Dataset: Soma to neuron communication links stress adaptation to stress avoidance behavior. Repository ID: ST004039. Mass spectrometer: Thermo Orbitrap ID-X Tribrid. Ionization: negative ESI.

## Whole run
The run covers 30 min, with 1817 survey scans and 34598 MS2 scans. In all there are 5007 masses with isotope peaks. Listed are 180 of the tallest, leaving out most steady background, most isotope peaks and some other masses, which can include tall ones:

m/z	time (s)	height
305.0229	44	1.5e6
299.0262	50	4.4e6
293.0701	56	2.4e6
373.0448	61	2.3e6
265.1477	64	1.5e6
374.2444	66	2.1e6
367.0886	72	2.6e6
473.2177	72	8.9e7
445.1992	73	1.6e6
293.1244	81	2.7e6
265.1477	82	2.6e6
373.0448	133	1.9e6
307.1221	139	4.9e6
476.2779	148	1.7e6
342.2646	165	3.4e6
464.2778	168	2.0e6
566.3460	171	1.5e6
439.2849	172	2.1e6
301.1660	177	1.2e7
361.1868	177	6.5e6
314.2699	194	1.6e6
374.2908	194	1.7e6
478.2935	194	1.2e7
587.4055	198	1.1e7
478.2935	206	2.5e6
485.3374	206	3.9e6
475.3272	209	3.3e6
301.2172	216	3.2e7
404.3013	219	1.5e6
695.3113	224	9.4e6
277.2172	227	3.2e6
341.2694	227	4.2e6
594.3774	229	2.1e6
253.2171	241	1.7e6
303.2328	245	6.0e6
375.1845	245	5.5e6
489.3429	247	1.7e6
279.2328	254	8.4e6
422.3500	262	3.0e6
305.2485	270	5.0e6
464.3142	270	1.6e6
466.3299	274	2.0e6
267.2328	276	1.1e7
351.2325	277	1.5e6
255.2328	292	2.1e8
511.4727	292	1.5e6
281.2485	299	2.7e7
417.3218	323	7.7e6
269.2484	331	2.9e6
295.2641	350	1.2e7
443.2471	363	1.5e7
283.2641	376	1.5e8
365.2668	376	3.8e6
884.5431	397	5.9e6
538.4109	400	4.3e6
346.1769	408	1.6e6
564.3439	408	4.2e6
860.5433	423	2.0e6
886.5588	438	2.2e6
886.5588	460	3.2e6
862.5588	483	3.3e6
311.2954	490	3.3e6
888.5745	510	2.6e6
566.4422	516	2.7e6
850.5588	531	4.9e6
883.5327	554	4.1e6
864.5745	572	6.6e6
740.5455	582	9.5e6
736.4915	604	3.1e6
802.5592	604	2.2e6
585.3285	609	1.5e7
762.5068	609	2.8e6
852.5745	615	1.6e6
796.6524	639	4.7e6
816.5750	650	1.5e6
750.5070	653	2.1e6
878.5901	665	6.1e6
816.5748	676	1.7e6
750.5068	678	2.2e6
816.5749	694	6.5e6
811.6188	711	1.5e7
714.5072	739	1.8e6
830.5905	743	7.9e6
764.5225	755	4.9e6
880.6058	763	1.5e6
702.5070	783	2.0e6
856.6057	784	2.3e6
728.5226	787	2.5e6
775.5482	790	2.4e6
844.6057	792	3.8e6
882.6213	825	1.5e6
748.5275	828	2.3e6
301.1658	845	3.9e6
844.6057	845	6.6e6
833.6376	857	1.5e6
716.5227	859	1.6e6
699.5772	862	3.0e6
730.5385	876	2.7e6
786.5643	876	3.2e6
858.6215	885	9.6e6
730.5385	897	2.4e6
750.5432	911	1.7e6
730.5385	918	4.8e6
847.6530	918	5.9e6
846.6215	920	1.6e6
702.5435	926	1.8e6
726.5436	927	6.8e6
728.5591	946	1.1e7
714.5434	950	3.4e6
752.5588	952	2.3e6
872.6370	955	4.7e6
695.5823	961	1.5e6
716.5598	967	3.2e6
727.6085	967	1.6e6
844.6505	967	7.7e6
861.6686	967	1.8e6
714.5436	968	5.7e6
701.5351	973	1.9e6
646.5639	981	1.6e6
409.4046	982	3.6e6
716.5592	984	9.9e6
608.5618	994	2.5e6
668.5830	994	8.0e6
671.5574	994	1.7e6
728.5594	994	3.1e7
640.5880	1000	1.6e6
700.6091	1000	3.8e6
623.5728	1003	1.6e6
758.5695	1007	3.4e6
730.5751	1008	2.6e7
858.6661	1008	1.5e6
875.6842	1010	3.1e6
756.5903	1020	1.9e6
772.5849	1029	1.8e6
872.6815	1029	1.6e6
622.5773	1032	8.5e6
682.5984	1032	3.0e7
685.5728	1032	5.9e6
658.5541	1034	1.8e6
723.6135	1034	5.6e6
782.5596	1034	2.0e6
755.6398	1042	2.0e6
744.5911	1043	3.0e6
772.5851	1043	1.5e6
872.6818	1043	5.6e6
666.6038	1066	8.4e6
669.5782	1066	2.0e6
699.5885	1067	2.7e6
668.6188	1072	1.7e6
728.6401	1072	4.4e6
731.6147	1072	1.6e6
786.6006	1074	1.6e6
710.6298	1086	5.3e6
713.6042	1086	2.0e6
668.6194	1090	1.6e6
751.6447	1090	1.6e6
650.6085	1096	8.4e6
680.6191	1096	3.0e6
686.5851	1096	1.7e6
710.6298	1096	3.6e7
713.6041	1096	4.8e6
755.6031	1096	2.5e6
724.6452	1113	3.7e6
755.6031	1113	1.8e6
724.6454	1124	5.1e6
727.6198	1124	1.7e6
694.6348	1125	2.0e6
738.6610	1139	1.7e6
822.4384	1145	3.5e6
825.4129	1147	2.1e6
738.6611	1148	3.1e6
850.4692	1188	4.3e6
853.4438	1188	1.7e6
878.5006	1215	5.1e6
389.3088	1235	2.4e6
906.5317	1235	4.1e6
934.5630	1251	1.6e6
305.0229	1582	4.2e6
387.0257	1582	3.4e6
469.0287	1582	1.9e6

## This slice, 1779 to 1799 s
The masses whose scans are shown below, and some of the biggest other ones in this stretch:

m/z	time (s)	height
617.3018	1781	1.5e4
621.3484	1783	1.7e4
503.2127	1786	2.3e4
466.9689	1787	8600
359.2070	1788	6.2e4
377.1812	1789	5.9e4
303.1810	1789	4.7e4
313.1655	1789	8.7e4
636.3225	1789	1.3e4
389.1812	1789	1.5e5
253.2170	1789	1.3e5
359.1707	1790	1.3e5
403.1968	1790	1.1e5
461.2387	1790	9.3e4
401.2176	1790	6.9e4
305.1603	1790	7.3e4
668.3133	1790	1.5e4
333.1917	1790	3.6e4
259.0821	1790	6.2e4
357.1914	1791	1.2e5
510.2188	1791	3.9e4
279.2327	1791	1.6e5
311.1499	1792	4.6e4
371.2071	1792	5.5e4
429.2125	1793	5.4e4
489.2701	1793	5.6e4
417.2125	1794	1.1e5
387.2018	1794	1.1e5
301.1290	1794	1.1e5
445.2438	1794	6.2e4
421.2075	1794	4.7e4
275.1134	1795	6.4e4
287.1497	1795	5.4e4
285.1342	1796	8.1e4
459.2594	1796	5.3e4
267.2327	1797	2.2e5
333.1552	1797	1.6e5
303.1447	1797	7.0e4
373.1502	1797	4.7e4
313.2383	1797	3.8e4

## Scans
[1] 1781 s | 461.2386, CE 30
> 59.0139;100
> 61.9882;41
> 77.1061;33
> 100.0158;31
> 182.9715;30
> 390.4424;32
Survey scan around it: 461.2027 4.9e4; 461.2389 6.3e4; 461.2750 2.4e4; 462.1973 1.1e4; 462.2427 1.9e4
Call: Best ion formula, uncertain: C22H37O10-. Much of the strong signal is not assigned to this ion. The spectrum may be mixed.

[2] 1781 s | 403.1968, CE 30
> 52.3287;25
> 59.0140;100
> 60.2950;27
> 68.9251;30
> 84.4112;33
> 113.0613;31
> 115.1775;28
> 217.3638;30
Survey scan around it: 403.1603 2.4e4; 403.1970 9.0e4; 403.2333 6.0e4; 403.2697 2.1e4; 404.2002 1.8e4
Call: Ion formula C19H31O9-; adduct and structure open. Much of the strong signal is not assigned to this ion. The spectrum may be mixed.

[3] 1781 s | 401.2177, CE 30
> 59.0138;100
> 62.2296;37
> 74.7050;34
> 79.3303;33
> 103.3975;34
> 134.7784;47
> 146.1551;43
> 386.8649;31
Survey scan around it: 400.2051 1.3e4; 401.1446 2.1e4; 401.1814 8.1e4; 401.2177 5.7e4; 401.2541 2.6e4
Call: Best ion formula, uncertain: C20H33O8-. Much of the strong signal is not assigned to this ion. The spectrum may be mixed.

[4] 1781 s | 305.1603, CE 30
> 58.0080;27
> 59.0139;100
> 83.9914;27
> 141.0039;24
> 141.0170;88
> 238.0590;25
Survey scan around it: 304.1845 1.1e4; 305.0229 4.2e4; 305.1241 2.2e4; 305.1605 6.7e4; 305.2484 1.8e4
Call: Best ion formula, uncertain: C14H25O7-. This scan alone may not settle the call. Much of the strong signal is not assigned to this ion. The spectrum may be mixed.

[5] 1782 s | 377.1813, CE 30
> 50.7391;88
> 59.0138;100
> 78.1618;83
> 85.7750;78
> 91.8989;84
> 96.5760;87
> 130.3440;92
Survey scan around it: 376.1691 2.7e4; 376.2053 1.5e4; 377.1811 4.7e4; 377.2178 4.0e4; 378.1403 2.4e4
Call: Best ion formula, uncertain: C17H29O9-. This scan alone may not settle the call. Much of the strong signal is not assigned to this ion. The spectrum may be mixed.

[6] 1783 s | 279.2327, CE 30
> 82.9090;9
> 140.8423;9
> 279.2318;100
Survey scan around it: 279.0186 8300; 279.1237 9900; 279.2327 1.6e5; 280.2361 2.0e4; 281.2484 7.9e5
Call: Ion formula C18H31O2-; adduct and structure open. This scan alone may not settle the call.

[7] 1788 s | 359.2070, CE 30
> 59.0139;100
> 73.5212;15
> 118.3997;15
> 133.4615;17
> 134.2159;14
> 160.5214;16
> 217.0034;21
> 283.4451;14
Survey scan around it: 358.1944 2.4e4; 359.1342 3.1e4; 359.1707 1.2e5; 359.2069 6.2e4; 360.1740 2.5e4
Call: Best ion formula, uncertain: C18H31O7-. Much of the strong signal is not assigned to this ion. The spectrum may be mixed.

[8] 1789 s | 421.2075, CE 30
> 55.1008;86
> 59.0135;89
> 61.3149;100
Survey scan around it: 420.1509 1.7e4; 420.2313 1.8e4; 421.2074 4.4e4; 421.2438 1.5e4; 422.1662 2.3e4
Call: Ion formula C19H33O10-; adduct and structure open. This ion alone may not settle the call. Much of the strong signal is not assigned to this ion.

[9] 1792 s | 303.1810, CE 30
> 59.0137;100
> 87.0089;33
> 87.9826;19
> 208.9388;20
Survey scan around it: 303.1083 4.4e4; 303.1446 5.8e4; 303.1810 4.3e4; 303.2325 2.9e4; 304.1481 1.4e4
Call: Ion formula C15H27O6-; adduct and structure open.
Peak assignments: m/z 87.0089 C3H3O3- | m/z 59.0137 C2H3O2-

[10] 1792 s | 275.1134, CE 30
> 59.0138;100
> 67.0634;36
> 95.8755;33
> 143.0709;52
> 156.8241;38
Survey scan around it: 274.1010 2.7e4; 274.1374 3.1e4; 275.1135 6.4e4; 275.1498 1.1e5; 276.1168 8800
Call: Ion formula C12H19O7-; adduct and structure open.
Peak assignments: m/z 143.0709 C7H11O3- loss of C5H8O4 | m/z 59.0138 C2H3O2-

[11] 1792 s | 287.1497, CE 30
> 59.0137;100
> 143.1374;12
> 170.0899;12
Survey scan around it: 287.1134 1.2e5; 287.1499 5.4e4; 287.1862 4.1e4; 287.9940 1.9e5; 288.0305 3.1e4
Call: Ion formula C14H23O6-; adduct and structure open.
Peak assignments: m/z 59.0137 C2H3O2-

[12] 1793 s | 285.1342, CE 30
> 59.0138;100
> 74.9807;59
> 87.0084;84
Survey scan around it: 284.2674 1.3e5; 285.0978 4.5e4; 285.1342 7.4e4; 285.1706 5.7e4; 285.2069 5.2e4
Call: Ion formula C14H21O6-; adduct and structure open.
Peak assignments: m/z 87.0084 C3H3O3- loss of C11H18O3 | m/z 59.0138 C2H3O2-

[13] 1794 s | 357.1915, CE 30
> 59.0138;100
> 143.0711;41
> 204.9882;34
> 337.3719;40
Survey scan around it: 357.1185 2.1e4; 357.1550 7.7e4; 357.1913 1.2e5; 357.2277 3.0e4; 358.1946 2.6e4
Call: Ion formula C18H29O7-; adduct and structure open.
Peak assignments: m/z 143.0711 C7H11O3- | m/z 59.0138 C2H3O2-

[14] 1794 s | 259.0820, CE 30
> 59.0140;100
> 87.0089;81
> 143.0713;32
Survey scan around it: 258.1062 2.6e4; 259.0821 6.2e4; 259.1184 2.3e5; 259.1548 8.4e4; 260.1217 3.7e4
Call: Ion formula C11H15O7-; adduct and structure open.
Peak assignments: m/z 143.0713 C7H11O3- loss of C4H4O4 | m/z 87.0089 C3H3O3- loss of C8H12O4 | m/z 59.0140 C2H3O2-

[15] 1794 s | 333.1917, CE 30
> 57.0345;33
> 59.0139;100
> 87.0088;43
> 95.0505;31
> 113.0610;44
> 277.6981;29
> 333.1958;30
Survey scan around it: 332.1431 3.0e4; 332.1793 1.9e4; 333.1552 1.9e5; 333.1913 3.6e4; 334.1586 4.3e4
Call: Ion formula C16H29O7-; adduct and structure open. This scan alone may not settle the call. The spectrum may be mixed.
Peak assignments: m/z 333.1958 C16H29O7- (precursor) | m/z 113.0610 C6H9O2- | m/z 95.0505 C6H7O- | m/z 87.0088 C3H3O3- | m/z 59.0139 C2H3O2- | m/z 57.0345 C3H5O-

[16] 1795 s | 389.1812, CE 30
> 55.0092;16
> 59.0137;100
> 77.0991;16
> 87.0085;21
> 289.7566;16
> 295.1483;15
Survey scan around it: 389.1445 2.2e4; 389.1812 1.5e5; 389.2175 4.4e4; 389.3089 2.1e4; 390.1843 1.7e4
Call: Ion formula C18H29O9-; adduct and structure open. This scan alone may not settle the call.
Peak assignments: m/z 87.0085 C3H3O3- | m/z 59.0137 C2H3O2-

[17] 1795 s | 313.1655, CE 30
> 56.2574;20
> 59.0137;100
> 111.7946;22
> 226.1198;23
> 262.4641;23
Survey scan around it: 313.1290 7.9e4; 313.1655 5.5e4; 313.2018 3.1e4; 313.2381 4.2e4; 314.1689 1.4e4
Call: Ion formula C16H25O6-; adduct and structure open. This scan alone may not settle the call. The spectrum may be mixed.
Peak assignments: m/z 59.0137 C2H3O2-

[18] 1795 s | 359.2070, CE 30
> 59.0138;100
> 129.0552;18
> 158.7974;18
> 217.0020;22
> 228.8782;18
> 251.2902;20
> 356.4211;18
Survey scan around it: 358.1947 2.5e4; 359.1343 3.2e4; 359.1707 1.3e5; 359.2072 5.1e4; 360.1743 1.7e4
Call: Best ion formula, uncertain: C18H31O7-. The spectrum may be mixed.
Peak assignments: m/z 129.0552 C6H9O3- | m/z 59.0138 C2H3O2-

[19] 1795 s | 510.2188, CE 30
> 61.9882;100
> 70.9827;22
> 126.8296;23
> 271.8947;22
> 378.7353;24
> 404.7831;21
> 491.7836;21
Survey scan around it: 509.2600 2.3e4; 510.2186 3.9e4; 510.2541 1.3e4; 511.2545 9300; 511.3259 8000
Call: Formula candidates: C21H36NO13- 0.17.

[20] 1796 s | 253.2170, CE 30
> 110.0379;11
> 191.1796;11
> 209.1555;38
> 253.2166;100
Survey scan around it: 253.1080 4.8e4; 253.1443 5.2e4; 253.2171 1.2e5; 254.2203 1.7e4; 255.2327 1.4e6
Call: Likely formula C16H30O2 ([M-H]-, ion C16H29O2-).
Peak assignments: m/z 253.2166 C16H29O2- (precursor) | m/z 209.1555 C13H21O2- loss of C3H8 | m/z 191.1796 C14H23- loss of C2H6O2

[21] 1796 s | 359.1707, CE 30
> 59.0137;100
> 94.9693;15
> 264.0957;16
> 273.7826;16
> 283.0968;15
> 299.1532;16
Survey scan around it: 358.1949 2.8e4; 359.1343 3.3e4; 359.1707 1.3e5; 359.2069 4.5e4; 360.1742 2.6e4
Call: Best ion formula, uncertain: C17H27O8-.
Peak assignments: m/z 59.0137 C2H3O2-

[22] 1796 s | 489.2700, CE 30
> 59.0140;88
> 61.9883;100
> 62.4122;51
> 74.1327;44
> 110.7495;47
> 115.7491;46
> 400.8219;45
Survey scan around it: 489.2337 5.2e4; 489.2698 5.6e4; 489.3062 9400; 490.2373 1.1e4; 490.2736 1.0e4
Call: Best ion formula, uncertain: C24H41O10-. This ion alone may not settle the call. Much of the strong signal is not assigned to this ion. The spectrum may be mixed.

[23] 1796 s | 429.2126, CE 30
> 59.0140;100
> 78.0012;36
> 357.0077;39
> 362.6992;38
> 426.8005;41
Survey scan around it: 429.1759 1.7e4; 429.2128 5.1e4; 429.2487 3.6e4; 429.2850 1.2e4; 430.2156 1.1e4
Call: Best ion formula, uncertain: C21H33O9-. This scan alone may not settle the call. Much of the strong signal is not assigned to this ion. The spectrum may be mixed.

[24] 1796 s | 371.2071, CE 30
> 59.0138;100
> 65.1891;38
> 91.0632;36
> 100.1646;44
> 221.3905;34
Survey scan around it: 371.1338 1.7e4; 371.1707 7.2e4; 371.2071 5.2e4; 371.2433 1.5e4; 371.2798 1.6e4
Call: Ion formula C19H31O7-; adduct and structure open. This scan alone may not settle the call. Much of the strong signal is not assigned to this ion. The spectrum may be mixed.

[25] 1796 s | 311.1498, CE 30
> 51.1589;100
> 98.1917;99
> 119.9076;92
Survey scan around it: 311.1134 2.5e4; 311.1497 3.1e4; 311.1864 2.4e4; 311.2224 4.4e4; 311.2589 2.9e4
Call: Best ion formula, uncertain: C16H23O6-. This ion alone may not settle the call. The spectrum may be mixed.

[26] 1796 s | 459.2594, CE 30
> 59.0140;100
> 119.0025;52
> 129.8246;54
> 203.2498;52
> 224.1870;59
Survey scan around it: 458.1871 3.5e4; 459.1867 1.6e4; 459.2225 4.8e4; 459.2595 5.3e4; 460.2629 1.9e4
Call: Best ion formula, uncertain: C23H39O9-. This scan alone may not settle the call. Much of the strong signal is not assigned to this ion. The spectrum may be mixed.

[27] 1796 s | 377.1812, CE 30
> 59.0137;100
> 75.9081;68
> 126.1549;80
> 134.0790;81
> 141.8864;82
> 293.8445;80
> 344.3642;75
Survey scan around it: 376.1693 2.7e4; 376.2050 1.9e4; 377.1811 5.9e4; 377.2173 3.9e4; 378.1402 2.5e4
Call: Ion formula C17H29O9-; adduct and structure open. This scan alone may not settle the call. Much of the strong signal is not assigned to this ion. The spectrum may be mixed.

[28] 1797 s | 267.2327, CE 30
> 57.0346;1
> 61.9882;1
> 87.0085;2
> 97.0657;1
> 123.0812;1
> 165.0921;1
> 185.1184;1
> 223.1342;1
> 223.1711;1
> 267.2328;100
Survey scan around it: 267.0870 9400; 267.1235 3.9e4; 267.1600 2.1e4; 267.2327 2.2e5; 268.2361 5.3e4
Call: Ion formula C17H31O2-; adduct and structure open.

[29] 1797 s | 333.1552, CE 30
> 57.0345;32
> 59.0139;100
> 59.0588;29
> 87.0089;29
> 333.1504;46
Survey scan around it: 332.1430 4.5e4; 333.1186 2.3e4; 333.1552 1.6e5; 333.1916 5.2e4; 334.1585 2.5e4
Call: Best ion formula, uncertain: C15H25O8-.
Peak assignments: m/z 87.0089 C3H3O3- | m/z 59.0139 C2H3O2- | m/z 57.0345 C3H5O-

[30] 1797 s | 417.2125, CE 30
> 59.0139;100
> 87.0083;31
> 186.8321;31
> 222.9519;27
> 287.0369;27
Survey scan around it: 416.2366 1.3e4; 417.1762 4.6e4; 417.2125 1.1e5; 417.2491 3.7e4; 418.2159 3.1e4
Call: Ion formula C20H33O9-; adduct and structure open. This scan alone may not settle the call.
Peak assignments: m/z 87.0083 C3H3O3- | m/z 59.0139 C2H3O2-

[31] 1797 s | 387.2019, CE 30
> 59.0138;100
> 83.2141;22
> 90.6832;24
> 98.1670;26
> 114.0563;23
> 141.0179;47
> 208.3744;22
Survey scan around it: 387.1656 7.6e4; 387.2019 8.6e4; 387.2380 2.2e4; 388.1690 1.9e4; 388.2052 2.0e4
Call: Best ion formula, uncertain: C19H31O8-. The spectrum may be mixed.

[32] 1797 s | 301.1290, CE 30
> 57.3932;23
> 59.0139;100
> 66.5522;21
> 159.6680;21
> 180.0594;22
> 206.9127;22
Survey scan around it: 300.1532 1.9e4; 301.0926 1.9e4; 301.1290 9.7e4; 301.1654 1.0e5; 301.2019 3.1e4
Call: Best ion formula, uncertain: C14H21O7-. The spectrum may be mixed.

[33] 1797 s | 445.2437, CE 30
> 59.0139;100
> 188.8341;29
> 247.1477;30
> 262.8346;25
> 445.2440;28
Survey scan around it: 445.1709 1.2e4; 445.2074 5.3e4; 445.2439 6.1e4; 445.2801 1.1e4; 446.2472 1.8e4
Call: Best ion formula, uncertain: C22H37O9-. This scan alone may not settle the call. The spectrum may be mixed.
Peak assignments: m/z 445.2440 C22H37O9- (precursor) | m/z 59.0139 C2H3O2-

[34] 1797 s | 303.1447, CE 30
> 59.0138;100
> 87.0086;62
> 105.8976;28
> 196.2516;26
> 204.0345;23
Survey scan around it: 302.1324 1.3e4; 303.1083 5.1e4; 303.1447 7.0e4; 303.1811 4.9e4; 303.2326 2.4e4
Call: Best ion formula, uncertain: C14H23O7-. The spectrum may be mixed.
Peak assignments: m/z 87.0086 C3H3O3- | m/z 59.0138 C2H3O2-

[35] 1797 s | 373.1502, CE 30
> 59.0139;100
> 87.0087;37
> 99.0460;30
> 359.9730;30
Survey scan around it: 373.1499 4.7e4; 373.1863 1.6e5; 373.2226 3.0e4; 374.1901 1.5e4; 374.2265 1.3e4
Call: Best ion formula, uncertain: C17H25O9-. The spectrum may be mixed.
Peak assignments: m/z 99.0460 C5H7O2- | m/z 87.0087 C3H3O3- | m/z 59.0139 C2H3O2-

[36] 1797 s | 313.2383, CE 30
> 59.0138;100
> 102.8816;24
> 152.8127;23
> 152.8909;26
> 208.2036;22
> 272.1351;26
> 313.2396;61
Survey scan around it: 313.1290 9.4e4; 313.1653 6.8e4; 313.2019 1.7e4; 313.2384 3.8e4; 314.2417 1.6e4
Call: Best ion formula, uncertain: C18H33O4-. This scan alone may not settle the call. The spectrum may be mixed.

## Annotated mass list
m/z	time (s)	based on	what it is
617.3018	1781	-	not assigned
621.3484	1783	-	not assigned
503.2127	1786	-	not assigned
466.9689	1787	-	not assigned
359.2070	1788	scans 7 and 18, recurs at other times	tentatively C18H31O7- (the spectrum may be mixed) (perhaps background, or a peak's tail)
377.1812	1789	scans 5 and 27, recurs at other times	tentatively C17H29O9- (the spectrum may be mixed) (perhaps background, or a peak's tail)
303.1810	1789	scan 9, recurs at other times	C15H27O6- (perhaps background, or a peak's tail)
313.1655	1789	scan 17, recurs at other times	probably C16H25O6- (the spectrum may be mixed) (perhaps background, or a peak's tail)
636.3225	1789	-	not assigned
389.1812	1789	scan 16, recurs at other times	probably C18H29O9- (perhaps background, or a peak's tail)
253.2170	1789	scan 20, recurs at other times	probably C16H30O2 [M-H]- (perhaps background, or a peak's tail)
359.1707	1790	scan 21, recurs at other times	tentatively C17H27O8- (perhaps background, or a peak's tail)
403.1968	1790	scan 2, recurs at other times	probably C19H31O9- (the spectrum may be mixed) (perhaps background, or a peak's tail)
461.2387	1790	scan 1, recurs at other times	tentatively C22H37O10- (the spectrum may be mixed) (perhaps background, or a peak's tail)
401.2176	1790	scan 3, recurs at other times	tentatively C20H33O8- (the spectrum may be mixed) (perhaps background, or a peak's tail)
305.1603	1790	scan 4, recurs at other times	tentatively C14H25O7- (the spectrum may be mixed) (perhaps background, or a peak's tail)
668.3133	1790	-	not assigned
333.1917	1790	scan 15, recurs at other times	probably C16H29O7- (the spectrum may be mixed) (perhaps background, or a peak's tail)
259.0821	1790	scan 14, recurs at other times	C11H15O7- (perhaps background, or a peak's tail)
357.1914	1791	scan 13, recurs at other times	C18H29O7- (perhaps background, or a peak's tail)
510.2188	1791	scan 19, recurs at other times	not assigned (perhaps background, or a peak's tail)
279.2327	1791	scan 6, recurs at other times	probably C18H31O2- (perhaps background, or a peak's tail)
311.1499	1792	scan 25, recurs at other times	tentatively C16H23O6- (the spectrum may be mixed) (perhaps background, or a peak's tail)
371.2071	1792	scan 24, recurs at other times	probably C19H31O7- (the spectrum may be mixed) (perhaps background, or a peak's tail)
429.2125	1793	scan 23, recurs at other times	tentatively C21H33O9- (the spectrum may be mixed) (perhaps background, or a peak's tail)
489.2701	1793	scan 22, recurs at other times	tentatively C24H41O10- (the spectrum may be mixed) (perhaps background, or a peak's tail)
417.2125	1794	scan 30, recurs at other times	probably C20H33O9- (perhaps background, or a peak's tail)
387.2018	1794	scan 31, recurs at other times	tentatively C19H31O8- (the spectrum may be mixed) (perhaps background, or a peak's tail)
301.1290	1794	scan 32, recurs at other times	tentatively C14H21O7- (the spectrum may be mixed) (perhaps background, or a peak's tail)
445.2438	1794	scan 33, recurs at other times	tentatively C22H37O9- (the spectrum may be mixed) (perhaps background, or a peak's tail)
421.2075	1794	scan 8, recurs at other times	probably C19H33O10- (the spectrum may be mixed) (perhaps background, or a peak's tail)
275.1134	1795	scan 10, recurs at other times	C12H19O7- (perhaps background, or a peak's tail)
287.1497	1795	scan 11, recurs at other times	C14H23O6- (perhaps background, or a peak's tail)
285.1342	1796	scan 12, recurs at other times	C14H21O6- (perhaps background, or a peak's tail)
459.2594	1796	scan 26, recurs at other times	tentatively C23H39O9- (the spectrum may be mixed) (perhaps background, or a peak's tail)
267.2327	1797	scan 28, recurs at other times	probably C17H31O2- (perhaps background, or a peak's tail)
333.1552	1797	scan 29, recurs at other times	tentatively C15H25O8- (perhaps background, or a peak's tail)
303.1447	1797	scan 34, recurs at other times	tentatively C14H23O7- (the spectrum may be mixed) (perhaps background, or a peak's tail)
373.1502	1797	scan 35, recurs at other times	tentatively C17H25O9- (the spectrum may be mixed) (perhaps background, or a peak's tail)
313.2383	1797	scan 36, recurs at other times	tentatively C18H33O4- (the spectrum may be mixed) (perhaps background, or a peak's tail)